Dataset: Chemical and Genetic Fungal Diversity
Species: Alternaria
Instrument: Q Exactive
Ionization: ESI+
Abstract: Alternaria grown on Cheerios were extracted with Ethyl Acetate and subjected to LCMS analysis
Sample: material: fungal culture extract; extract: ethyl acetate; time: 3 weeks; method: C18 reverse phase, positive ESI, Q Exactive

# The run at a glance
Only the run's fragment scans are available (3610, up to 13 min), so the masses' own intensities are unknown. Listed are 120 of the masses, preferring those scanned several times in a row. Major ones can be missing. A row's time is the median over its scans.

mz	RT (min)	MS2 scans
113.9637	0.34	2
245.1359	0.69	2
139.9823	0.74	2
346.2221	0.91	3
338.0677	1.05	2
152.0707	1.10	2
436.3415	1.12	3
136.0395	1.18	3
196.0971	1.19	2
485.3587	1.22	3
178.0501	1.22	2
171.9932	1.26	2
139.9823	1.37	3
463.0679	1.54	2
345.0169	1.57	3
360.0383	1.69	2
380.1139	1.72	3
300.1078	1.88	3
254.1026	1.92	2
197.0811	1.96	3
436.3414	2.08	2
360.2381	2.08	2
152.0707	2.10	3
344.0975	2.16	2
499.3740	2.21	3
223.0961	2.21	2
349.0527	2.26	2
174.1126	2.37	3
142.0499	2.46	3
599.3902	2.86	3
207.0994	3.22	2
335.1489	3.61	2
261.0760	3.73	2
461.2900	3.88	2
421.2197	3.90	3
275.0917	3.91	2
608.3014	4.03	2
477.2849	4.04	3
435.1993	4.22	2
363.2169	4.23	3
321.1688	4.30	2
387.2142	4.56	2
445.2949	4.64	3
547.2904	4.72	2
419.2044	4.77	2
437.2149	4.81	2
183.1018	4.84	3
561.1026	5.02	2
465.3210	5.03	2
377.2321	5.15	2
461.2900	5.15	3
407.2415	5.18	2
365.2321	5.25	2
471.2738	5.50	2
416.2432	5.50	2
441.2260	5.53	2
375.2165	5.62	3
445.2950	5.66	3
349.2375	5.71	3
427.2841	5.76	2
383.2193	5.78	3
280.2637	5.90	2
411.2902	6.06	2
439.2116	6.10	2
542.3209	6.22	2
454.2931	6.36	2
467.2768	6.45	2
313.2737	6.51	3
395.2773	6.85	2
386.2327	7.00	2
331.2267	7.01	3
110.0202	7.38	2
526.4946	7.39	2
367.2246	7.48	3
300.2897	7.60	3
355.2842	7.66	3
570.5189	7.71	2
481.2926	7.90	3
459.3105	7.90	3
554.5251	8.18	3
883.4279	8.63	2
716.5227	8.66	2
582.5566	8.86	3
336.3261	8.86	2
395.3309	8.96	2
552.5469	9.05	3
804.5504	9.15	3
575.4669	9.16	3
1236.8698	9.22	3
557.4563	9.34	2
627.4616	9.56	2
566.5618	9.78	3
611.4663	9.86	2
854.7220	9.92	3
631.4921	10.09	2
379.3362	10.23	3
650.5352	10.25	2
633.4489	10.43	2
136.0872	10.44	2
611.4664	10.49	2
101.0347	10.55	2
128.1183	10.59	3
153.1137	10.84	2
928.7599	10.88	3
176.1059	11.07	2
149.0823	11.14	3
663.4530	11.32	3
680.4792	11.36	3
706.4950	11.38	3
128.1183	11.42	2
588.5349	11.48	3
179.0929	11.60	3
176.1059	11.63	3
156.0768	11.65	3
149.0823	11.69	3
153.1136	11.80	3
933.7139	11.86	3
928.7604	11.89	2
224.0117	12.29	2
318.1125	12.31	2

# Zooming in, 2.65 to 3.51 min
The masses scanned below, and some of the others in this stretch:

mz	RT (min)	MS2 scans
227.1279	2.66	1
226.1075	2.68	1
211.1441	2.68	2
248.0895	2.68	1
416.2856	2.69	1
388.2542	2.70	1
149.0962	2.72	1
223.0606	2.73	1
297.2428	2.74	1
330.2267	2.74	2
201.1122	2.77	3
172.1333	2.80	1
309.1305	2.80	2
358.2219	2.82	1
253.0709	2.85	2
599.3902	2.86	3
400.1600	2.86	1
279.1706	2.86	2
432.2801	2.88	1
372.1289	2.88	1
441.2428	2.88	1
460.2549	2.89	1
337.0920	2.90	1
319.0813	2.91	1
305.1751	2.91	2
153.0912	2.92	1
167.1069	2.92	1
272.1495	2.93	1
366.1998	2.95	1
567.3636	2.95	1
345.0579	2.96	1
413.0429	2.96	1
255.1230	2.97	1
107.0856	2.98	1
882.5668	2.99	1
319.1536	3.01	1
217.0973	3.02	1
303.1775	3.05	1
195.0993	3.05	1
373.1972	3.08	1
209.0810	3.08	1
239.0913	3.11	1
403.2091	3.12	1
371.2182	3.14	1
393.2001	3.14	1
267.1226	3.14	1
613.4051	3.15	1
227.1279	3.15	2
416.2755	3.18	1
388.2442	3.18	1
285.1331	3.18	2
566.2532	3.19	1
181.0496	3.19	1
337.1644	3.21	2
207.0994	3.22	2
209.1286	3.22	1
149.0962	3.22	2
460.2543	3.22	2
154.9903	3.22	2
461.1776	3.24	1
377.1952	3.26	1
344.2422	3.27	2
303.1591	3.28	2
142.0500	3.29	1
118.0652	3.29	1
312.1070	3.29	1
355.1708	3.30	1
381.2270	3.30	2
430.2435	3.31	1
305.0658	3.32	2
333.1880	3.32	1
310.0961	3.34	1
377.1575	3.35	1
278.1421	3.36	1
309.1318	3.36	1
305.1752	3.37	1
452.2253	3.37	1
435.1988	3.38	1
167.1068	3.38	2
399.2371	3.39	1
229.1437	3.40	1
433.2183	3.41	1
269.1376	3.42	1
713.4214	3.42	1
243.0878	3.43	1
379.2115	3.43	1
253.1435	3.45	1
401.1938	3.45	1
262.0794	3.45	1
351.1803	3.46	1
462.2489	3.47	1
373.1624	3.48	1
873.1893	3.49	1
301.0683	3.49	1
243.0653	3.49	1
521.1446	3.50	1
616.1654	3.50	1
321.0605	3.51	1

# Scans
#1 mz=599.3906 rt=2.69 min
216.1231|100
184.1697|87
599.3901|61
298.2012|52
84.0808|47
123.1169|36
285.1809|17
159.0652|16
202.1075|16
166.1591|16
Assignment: Tentative composition C31H55N2O9+. (p = 0.67).
Peak formulas, by exact mass: 84.0808 = C5H10N+ | 123.1169 = C9H15+ | 159.0652 = C7H11O4+ | 166.1591 = C11H20N+ | 184.1697 = C11H22NO+ | 202.1075 = C9H16NO4+ | 216.1231 = C10H18NO4+ | 285.1809 = C14H25N2O4+ | 298.2012 = C16H28NO4+ | 599.3901 = C31H55N2O9+ precursor

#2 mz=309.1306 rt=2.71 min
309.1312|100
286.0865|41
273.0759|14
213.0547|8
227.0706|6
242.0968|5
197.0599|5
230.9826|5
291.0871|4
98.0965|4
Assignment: Tentative composition C14H22NaO6+. Another ion of the same compound would help confirm this.

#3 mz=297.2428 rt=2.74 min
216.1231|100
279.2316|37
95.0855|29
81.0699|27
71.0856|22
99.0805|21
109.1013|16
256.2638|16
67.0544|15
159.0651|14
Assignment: Composition C18H33O3+; not identified further. (p = 1.00).
Peak formulas, by exact mass: 67.0544 = C5H7+ | 71.0856 = C5H11+ | 81.0699 = C6H9+ | 95.0855 = C7H11+ | 99.0805 = C6H11O+ (loss of C12H22O2) | 109.1013 = C8H13+ (loss of C10H20O3) | 279.2316 = C18H31O2+ (loss of H2O)

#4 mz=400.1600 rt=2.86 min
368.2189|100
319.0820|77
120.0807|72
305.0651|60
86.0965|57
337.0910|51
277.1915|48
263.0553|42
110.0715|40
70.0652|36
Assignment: Likely formula C18H25NO9 ([M+H]+, ion C18H26NO9+). This scan alone may not settle the call. (p = 0.78).
Peak formulas, by exact mass: 70.0652 = C4H8N+ | 86.0965 = C5H12N+ | 120.0807 = C8H10N+ | 305.0651 = C15H13O7+ | 319.0820 = C16H15O7+ | 337.0910 = C16H17O8+

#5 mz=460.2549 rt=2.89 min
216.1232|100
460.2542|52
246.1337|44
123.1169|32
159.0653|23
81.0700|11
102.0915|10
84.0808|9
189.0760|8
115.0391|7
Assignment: Likely formula C22H37NO9 ([M+H]+, ion C22H38NO9+). (p = 0.83).
Chance of each structure for C22H37NO9 [M+H]+: COC(=O)CCC(=O)OC1CC(C)(C)N(CCOC(=O)CCC(=O)OCCO)C(C)(C)C1 (in silico): 0.20 | none of these: 0.80
Peak formulas, by exact mass: 81.0700 = C6H9+ | 84.0808 = C5H10N+ | 102.0915 = C5H12NO+ | 115.0391 = C5H7O3+ | 123.1169 = C9H15+ | 159.0653 = C7H11O4+ | 189.0760 = C8H13O5+ | 216.1232 = C10H18NO4+ | 246.1337 = C11H20NO5+ | 460.2542 = C22H38NO9+ precursor

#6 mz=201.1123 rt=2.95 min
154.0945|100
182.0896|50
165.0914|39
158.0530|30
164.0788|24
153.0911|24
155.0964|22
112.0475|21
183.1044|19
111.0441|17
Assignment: Composition C10H17O4+; not identified further. This scan alone may not settle the call. Much of the strong signal is not assigned to this ion.

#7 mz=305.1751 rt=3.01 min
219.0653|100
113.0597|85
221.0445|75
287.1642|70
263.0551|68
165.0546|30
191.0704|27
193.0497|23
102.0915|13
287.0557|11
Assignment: Likely formula C18H24O4 ([M+H]+, ion C18H25O4+). (p = 0.88).
Peak formulas, by exact mass: 113.0597 = C6H9O2+ (loss of C12H16O2) | 165.0546 = C9H9O3+ (loss of C9H16O) | 191.0704 = C11H11O3+ (loss of C7H14O) | 193.0497 = C10H9O4+ (loss of C8H16) | 219.0653 = C12H11O4+ (loss of C6H14) | 287.1642 = C18H23O3+ (loss of H2O)

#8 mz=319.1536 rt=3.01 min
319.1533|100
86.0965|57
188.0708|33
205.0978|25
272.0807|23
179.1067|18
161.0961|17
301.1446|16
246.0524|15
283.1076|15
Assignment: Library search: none. No confident formula. Fragments with one fitting formula: 86.0965 C5H12N+. Possible markers: 86.0965 (leucine or isoleucine immonium).

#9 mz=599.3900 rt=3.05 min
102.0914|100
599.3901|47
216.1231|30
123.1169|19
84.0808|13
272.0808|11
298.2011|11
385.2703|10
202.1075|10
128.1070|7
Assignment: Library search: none. Candidate ion formulas, none certain: C31H55N2O9+ 0.45. Fragments with one fitting formula: 128.1070 C7H14NO+, 123.1169 C9H15+, 102.0914 C5H12NO+, 84.0808 C5H10N+.

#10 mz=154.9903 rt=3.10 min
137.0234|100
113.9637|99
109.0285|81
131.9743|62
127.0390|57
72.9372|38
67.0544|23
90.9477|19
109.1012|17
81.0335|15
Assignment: Likely iron adduct ion: FeC4H7N2O+. (p = 0.93)

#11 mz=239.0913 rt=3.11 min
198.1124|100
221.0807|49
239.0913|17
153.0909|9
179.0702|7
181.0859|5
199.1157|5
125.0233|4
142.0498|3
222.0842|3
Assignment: Composition C12H15O5+; not identified further. This scan alone may not settle the call. Much of the strong signal is not assigned to this ion.

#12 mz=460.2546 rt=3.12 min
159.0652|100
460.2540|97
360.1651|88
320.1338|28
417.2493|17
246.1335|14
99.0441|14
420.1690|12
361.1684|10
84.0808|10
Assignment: Likely formula C22H37NO9 ([M+H]+, ion C22H38NO9+). (p = 0.78).
Chance of each structure for C22H37NO9 [M+H]+: COC(=O)CCC(=O)OCCOC(=O)CCC(=O)OCCN1C(C)(C)CC(O)CC1(C)C (in silico): 0.18 | none of these: 0.82
Peak formulas, by exact mass: 84.0808 = C5H10N+ | 99.0441 = C5H7O2+ | 159.0652 = C7H11O4+ | 246.1335 = C11H20NO5+ | 320.1338 = C13H22NO8+ (loss of C9H16O) | 360.1651 = C16H26NO8+ (loss of C6H12O) | 417.2493 = C21H37O8+ (loss of HNCO) | 460.2540 = C22H38NO9+ precursor

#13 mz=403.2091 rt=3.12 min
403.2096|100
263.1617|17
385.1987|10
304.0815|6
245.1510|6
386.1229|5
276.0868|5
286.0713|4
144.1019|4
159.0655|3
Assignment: Tentative composition C21H32NaO6+. (p = 0.51).
Peak formulas, by exact mass: 159.0655 = C7H11O4+ | 245.1510 = C14H22NaO2+ (loss of C7H10O4) | 263.1617 = C14H24NaO3+ (loss of C7H8O3) | 385.1987 = C21H30NaO5+ (loss of H2O) | 403.2096 = C21H32NaO6+ precursor

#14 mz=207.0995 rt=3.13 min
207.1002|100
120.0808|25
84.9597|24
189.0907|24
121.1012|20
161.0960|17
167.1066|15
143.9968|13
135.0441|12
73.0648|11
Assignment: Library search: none. No confident formula. Fragments with one fitting formula: 73.0648 C4H9O+.

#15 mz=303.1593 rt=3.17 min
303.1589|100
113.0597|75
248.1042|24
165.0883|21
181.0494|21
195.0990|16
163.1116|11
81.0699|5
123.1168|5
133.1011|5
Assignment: Likely formula C18H22O4 ([M+H]+, ion C18H23O4+). (p = 0.84).
Chance of each structure for C18H22O4 [M+H]+: Solanapyrone A, COc1cc(C2C(C)C=CC3CCCCC32)oc(=O)c1C=O: 0.15 | prosolanapyrone III, CC=CC=CCCCCC=Cc1cc(OC)c(C=O)c(=O)o1: 0.10 | C=C1CCC(=C(C)C)CC1CC1=C(O)C(=O)C(OC)=CC1=O: 0.04 | none of these: 0.71
Peak formulas, by exact mass: 81.0699 = C6H9+ | 113.0597 = C6H9O2+ (loss of C12H14O2) | 123.1168 = C9H15+ (loss of C9H8O4) | 133.1011 = C10H13+ (loss of C8H10O4) | 163.1116 = C11H15O+ (loss of C7H8O3) | 181.0494 = C9H9O4+ (loss of C9H14) | 248.1042 = C14H16O4+• | 303.1589 = C18H23O4+ precursor

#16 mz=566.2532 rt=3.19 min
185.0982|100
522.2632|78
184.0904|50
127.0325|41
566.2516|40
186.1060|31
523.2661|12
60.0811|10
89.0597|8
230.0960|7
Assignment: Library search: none. Candidate ion formulas, none certain: C27H40N3O8S+ 0.44. Mass differences fit CO2 to 522.2632. Fragments with one fitting formula: 89.0597 C4H9O2+, 60.0811 C3H10N+.

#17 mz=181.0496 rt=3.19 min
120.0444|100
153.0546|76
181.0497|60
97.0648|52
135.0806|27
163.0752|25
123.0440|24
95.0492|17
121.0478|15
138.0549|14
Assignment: Composition C9H9O4+; not identified further. (p = 1.00).
Peak formulas, by exact mass: 95.0492 = C6H7O+ (loss of C3H2O3) | 97.0648 = C6H9O+ (loss of C3O3) | 123.0440 = C7H7O2+ (loss of C2H2O2) | 153.0546 = C8H9O3+ (loss of CO) | 181.0497 = C9H9O4+ precursor

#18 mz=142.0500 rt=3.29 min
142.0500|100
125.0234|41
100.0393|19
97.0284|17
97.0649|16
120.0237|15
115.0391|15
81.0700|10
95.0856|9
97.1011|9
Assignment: Composition C6H8NO3+; not identified further. This scan alone may not settle the call. (p = 0.96).
Peak formulas, by exact mass: 97.0284 = C5H5O2+ (loss of CH3NO) | 100.0393 = C4H6NO2+ (loss of C2H2O) | 115.0391 = C5H7O3+ (loss of HCN) | 125.0234 = C6H5O3+ (loss of NH3) | 142.0500 = C6H8NO3+ precursor

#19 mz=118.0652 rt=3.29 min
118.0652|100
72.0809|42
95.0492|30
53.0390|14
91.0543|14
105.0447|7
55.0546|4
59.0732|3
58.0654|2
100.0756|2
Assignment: Tentative composition C8H8N+.

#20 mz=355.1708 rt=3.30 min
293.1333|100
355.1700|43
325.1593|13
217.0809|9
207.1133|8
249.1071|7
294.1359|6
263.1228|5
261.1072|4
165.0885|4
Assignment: Tentative composition C12H24N6NaO5+. (p = 0.67).
Chance of each structure for C12H24N6O5 [M+Na]+: COCN(COC)c1nc(NCO)nc(N(COC)COC)n1: 0.20 | COCNc1nc(N(CO)COC)nc(N(COC)COC)n1: 0.15 | none of these: 0.65
Peak formulas, by exact mass: 249.1071 = C8H14N6NaO2+ (loss of C4H10O3) | 263.1228 = C9H16N6NaO2+ (loss of C3H8O3) | 293.1333 = C10H18N6NaO3+ (loss of C2H6O2) | 325.1593 = C11H22N6NaO4+ (loss of CH2O) | 355.1700 = C12H24N6NaO5+ precursor

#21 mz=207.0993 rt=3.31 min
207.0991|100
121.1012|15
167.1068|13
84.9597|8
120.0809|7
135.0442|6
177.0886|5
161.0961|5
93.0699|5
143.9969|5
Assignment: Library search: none. No confident formula. Mass differences fit CH2O to 177.0886. Fragments with one fitting formula: 167.1068 C10H15O2+, 93.0699 C7H9+.

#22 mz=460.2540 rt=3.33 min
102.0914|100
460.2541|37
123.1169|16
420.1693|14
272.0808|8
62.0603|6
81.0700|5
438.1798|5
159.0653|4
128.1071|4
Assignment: Likely formula C22H37NO9 ([M+H]+, ion C22H38NO9+). This scan alone may not settle the call. (p = 0.74).
Chance of each structure for C22H37NO9 [M+H]+: COC(=O)CCC(=O)OCCOC(=O)CCC(=O)OCCN1C(C)(C)CC(O)CC1(C)C (in silico): 0.13 | none of these: 0.87
Peak formulas, by exact mass: 62.0603 = C2H8NO+ | 81.0700 = C6H9+ | 102.0914 = C5H12NO+ | 123.1169 = C9H15+ | 128.1071 = C7H14NO+ | 159.0653 = C7H11O4+ | 460.2541 = C22H38NO9+ precursor

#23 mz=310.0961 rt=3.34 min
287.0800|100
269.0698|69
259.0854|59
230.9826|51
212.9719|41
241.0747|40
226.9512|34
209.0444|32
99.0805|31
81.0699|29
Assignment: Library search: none. No confident formula. Fragments with one fitting formula: 99.0805 C6H11O+, 81.0699 C6H9+.

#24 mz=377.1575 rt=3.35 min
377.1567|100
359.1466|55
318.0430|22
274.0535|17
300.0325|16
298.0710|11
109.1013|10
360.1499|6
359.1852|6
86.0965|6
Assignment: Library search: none. No confident formula. Mass differences fit H2O to 359.1466. Fragments with one fitting formula: 109.1013 C8H13+, 86.0965 C5H12N+.

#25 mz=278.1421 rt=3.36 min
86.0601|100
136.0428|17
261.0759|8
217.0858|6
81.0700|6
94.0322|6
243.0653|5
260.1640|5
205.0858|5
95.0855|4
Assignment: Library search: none. Candidate ion formulas, none certain: C12H24NO4S+ 0.53. The first would be C12H23NO4S as [M+H]+. Assuming C12H24NO4S+: assigned product ions: 136.0428 C4H10NO2S+, 95.0855 C7H11+, 94.0322 C2H8NOS+, 86.0601 C4H8NO+, 81.0700 C6H9+.

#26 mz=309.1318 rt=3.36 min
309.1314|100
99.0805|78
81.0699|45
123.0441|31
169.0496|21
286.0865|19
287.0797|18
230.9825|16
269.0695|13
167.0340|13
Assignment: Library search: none. No confident formula. Fragments with one fitting formula: 169.0496 C8H9O4+, 123.0441 C7H7O2+, 99.0805 C6H11O+, 81.0699 C6H9+.

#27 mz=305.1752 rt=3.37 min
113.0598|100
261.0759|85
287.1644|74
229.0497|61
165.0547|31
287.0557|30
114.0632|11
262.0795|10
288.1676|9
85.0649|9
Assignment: Likely formula C18H24O4 ([M+H]+, ion C18H25O4+). (p = 0.71).
Peak formulas, by exact mass: 85.0649 = C5H9O+ | 113.0598 = C6H9O2+ (loss of C12H16O2) | 165.0547 = C9H9O3+ (loss of C9H16O) | 287.1644 = C18H23O3+ (loss of H2O)

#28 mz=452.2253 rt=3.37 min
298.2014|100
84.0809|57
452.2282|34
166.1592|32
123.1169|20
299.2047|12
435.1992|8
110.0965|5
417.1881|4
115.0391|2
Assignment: Tentatively COC(=O)CCC(=O)OCCN1C(C)(C)CC(OC(=O)CCC(=O)OC)CC1(C)C (C21H35NO8, [M+Na]+). (p = 0.52).
Chance of each structure for C21H35NO8 [M+Na]+: COC(=O)CCC(=O)OCCN1C(C)(C)CC(OC(=O)CCC(=O)OC)CC1(C)C: 0.52 | none of these: 0.48
Peak formulas, by exact mass: 84.0809 = C5H10N+ | 110.0965 = C7H12N+ | 123.1169 = C9H15+ | 166.1592 = C11H20N+ | 298.2014 = C16H28NO4+ (loss of C5H7NaO4) | 435.1992 = C21H32NaO8+ (loss of NH3) | 452.2282 = C21H35NNaO8+ precursor

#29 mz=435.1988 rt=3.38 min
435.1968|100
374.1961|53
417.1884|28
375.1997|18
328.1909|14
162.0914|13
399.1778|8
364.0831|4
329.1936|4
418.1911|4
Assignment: Tentative composition C21H32NaO8+. This scan alone may not settle the call.

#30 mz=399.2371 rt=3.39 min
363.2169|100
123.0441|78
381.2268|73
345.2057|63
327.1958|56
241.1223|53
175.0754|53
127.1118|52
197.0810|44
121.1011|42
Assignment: Tentative composition C21H35O7+. Another ion of the same compound would help confirm this. (p = 0.83).
Peak formulas, by exact mass: 123.0441 = C7H7O2+ | 127.1118 = C8H15O+ | 175.0754 = C11H11O2+ | 197.0810 = C10H13O4+ | 327.1958 = C21H27O3+ | 345.2057 = C21H29O4+ (loss of 3 H2O) | 363.2169 = C21H31O5+ (loss of 2 H2O) | 381.2268 = C21H33O6+ (loss of H2O)

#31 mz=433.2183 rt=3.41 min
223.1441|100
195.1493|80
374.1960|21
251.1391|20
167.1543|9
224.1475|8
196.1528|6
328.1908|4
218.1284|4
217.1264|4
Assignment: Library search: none. Candidate ion formulas, none certain: C19H33N2O9+ 0.30. Fragments with one fitting formula: 167.1543 C10H19N2+.

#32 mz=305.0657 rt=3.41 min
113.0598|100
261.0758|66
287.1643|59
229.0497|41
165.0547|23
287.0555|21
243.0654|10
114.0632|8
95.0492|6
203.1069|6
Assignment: Likely formula C15H12O7 ([M+H]+, ion C15H13O7+). (p = 0.92).
Peak formulas, by exact mass: 95.0492 = C6H7O+ | 165.0547 = C9H9O3+ (loss of C6H4O4) | 229.0497 = C13H9O4+ (loss of C2H4O3) | 243.0654 = C14H11O4+ (loss of CH2O3) | 261.0758 = C14H13O5+ (loss of CO2) | 287.0555 = C15H11O6+ (loss of H2O)

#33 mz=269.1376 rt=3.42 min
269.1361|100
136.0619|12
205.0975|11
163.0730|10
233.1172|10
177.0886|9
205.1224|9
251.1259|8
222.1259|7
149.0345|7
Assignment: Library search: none. No confident formula. Mass differences fit H2O to 251.1259, 2 H2O to 233.1172, CH2O2 + H2O to 205.1224. Fragments with one fitting formula: 136.0619 C5H6N5+. Possible markers: 136.0619 (protonated adenine).

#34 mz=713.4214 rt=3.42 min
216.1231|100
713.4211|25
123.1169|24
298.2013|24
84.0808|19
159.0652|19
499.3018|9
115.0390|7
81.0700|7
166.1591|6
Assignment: Tentative composition C36H61N2O12+. (p = 0.67).
Peak formulas, by exact mass: 81.0700 = C6H9+ | 84.0808 = C5H10N+ | 115.0390 = C5H7O3+ | 123.1169 = C9H15+ | 159.0652 = C7H11O4+ | 166.1591 = C11H20N+ | 216.1231 = C10H18NO4+ | 298.2013 = C16H28NO4+ | 499.3018 = C25H43N2O8+ | 713.4211 = C36H61N2O12+ precursor

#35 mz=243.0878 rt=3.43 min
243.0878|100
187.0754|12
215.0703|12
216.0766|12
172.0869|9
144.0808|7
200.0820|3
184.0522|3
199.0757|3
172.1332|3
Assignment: Composition C12H11N4O2+; not identified further.

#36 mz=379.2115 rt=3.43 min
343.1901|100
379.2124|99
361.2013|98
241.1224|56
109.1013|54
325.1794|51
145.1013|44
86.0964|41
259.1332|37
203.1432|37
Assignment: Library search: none. No confident formula. Mass differences fit H2O to 361.2013, 2 H2O to 343.1901, 3 H2O to 325.1794. Fragments with one fitting formula: 145.1013 C11H13+, 109.1013 C8H13+, 86.0964 C5H12N+. Possible markers: 86.0964 (leucine or isoleucine immonium).

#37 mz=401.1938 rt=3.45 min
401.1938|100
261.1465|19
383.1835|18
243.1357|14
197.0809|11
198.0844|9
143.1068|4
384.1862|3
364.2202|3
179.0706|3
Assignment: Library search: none. No confident formula. Mass differences fit H2O to 383.1835. Fragments with one fitting formula: 143.1068 C8H15O2+.

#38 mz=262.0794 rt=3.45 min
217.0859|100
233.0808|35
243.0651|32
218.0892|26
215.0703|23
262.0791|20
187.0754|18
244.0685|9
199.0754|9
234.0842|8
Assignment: Likely formula C14H12O5 ([M+H]+, ion C14H13O5+). The selected precursor is its M+1 isotope peak. (p = 0.84)

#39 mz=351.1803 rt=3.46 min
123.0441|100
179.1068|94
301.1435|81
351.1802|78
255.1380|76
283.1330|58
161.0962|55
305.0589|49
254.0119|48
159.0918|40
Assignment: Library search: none. No confident formula. Fragments with one fitting formula: 159.0918 C10H11N2+, 123.0441 C7H7O2+. Possible markers: 159.0918 (tryptophan immonium).

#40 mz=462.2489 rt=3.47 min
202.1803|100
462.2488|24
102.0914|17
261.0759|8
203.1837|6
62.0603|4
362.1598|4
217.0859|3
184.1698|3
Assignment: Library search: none. Candidate ion formulas, none certain: C25H36NO7+ 0.88. Assuming C25H36NO7+: assigned ions: 261.0759 C14H13O5+, 202.1803 C11H24NO2+.

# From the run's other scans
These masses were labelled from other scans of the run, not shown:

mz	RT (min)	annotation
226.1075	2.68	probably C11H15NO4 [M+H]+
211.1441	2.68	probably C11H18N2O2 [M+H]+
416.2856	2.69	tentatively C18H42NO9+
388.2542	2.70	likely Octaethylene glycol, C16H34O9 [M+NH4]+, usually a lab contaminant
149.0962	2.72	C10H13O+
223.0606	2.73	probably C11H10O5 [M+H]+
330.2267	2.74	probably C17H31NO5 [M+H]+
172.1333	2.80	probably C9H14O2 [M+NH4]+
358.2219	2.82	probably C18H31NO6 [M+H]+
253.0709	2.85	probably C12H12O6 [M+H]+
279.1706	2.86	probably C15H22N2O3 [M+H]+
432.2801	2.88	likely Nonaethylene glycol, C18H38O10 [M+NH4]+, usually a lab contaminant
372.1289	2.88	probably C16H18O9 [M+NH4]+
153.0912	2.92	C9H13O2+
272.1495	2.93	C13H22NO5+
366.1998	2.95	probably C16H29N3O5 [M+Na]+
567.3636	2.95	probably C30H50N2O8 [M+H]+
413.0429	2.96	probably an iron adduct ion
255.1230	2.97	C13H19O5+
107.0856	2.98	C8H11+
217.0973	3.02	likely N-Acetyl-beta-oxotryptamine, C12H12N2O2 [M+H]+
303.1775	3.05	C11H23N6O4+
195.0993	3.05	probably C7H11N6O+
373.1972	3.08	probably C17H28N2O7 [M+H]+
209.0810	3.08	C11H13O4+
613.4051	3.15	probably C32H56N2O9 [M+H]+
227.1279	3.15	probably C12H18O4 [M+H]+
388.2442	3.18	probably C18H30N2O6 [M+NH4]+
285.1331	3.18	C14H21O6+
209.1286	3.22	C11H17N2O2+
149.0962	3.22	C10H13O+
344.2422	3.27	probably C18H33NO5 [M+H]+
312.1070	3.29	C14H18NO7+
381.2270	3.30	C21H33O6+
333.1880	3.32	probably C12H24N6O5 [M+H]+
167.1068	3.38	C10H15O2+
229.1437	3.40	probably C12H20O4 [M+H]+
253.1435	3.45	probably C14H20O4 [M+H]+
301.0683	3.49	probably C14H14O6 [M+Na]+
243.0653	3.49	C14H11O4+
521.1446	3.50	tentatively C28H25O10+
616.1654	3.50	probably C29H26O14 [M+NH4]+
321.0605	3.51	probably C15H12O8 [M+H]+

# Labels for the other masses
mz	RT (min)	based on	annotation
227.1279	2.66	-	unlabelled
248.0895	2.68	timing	probably [M+Na]+ of the molecule that gives 226.1075 (C11H15NO4)
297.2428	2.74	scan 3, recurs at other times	C18H33O3+ (perhaps background, or a peak's tail)
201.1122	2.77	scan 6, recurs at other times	probably C10H17O4+ (the spectrum may be mixed) (perhaps background, or a peak's tail)
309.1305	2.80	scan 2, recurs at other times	tentatively C14H22NaO6+ (perhaps background, or a peak's tail)
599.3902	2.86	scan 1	tentatively C31H55N2O9+
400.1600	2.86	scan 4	probably C18H25NO9 [M+H]+
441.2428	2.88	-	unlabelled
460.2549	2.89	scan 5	probably C22H37NO9 [M+H]+
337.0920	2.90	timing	probably [M+H-H2O]+ of the molecule that gives 372.1289 (C16H18O9)
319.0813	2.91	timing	probably [M+H-2H2O]+ of the molecule that gives 372.1289 (C16H18O9)
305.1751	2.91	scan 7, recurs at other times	probably C18H24O4 [M+H]+ (perhaps background, or a peak's tail)
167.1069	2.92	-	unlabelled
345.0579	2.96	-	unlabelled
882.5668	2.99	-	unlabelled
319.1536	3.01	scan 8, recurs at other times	unlabelled (perhaps background, or a peak's tail)
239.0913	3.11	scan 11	probably C12H15O5+ (the spectrum may be mixed)
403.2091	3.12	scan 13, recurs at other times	tentatively C21H32NaO6+ (perhaps background, or a peak's tail)
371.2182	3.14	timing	probably [M+H]+ of the molecule that gives 388.2442 (C18H30N2O6)
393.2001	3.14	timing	probably [M+Na]+ of the molecule that gives 388.2442 (C18H30N2O6)
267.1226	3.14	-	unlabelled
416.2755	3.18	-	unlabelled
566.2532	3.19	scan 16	unlabelled
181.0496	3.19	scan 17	C9H9O4+
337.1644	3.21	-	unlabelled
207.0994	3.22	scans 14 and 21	unlabelled
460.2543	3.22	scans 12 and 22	probably C22H37NO9 [M+H]+
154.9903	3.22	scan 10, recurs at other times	probably an iron adduct ion (perhaps background, or a peak's tail)
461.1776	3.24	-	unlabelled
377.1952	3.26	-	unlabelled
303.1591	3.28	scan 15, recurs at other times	probably C18H22O4 [M+H]+ (perhaps background, or a peak's tail)
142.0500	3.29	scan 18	probably C6H8NO3+
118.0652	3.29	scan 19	tentatively C8H8N+
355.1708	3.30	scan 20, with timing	probably [M+Na]+ of the molecule that gives 333.1880 (C12H24N6O5)
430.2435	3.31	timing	probably [M+H]+ of the molecule that gives 452.2253 (C21H35NO8), usually a lab contaminant
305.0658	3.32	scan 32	probably C15H12O7 [M+H]+
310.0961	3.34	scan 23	unlabelled
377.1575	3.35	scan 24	unlabelled
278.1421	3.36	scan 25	unlabelled
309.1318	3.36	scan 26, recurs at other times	unlabelled (perhaps background, or a peak's tail)
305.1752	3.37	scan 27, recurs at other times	probably C18H24O4 [M+H]+ (perhaps background, or a peak's tail)
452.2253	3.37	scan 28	tentatively COC(=O)CCC(=O)OCCN1C(C)(C)CC(OC(=O)CCC(=O)OC)CC1(C)C, C21H35NO8 [M+Na]+, usually a lab contaminant
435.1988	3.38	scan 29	tentatively C21H32NaO8+
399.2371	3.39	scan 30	tentatively C21H35O7+
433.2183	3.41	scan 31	unlabelled
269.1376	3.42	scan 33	unlabelled
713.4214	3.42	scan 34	tentatively C36H61N2O12+
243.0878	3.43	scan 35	probably C12H11N4O2+
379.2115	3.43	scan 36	unlabelled
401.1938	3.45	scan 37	unlabelled
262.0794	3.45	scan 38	perhaps an isotope peak of C14H13O5+
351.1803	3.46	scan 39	unlabelled
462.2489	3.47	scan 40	unlabelled
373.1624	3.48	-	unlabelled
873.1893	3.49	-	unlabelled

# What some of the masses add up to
- At 2.68 min, 2 masses probably come from one molecule, C11H15NO4: 226.1075 [M+H]+ and 248.0895 [M+Na]+.
- At 2.88 min, 3 masses probably come from one molecule, C16H18O9: 372.1289 [M+NH4]+, 337.0920 [M+H-H2O]+ and 319.0813 [M+H-2H2O]+.
- At 3.18 min, 3 masses probably come from one molecule, C18H30N2O6: 388.2442 [M+NH4]+, 371.2182 [M+H]+ and 393.2001 [M+Na]+.
- At 3.32 min, 2 masses probably come from one molecule, C12H24N6O5: 333.1880 [M+H]+ and 355.1708 [M+Na]+.
- At 3.37 min, 2 masses probably come from one molecule, tentatively COC(=O)CCC(=O)OCCN1C(C)(C)CC(OC(=O)CCC(=O)OC)CC1(C)C (C21H35NO8), usually a lab contaminant: 452.2253 [M+Na]+ and 430.2435 [M+H]+.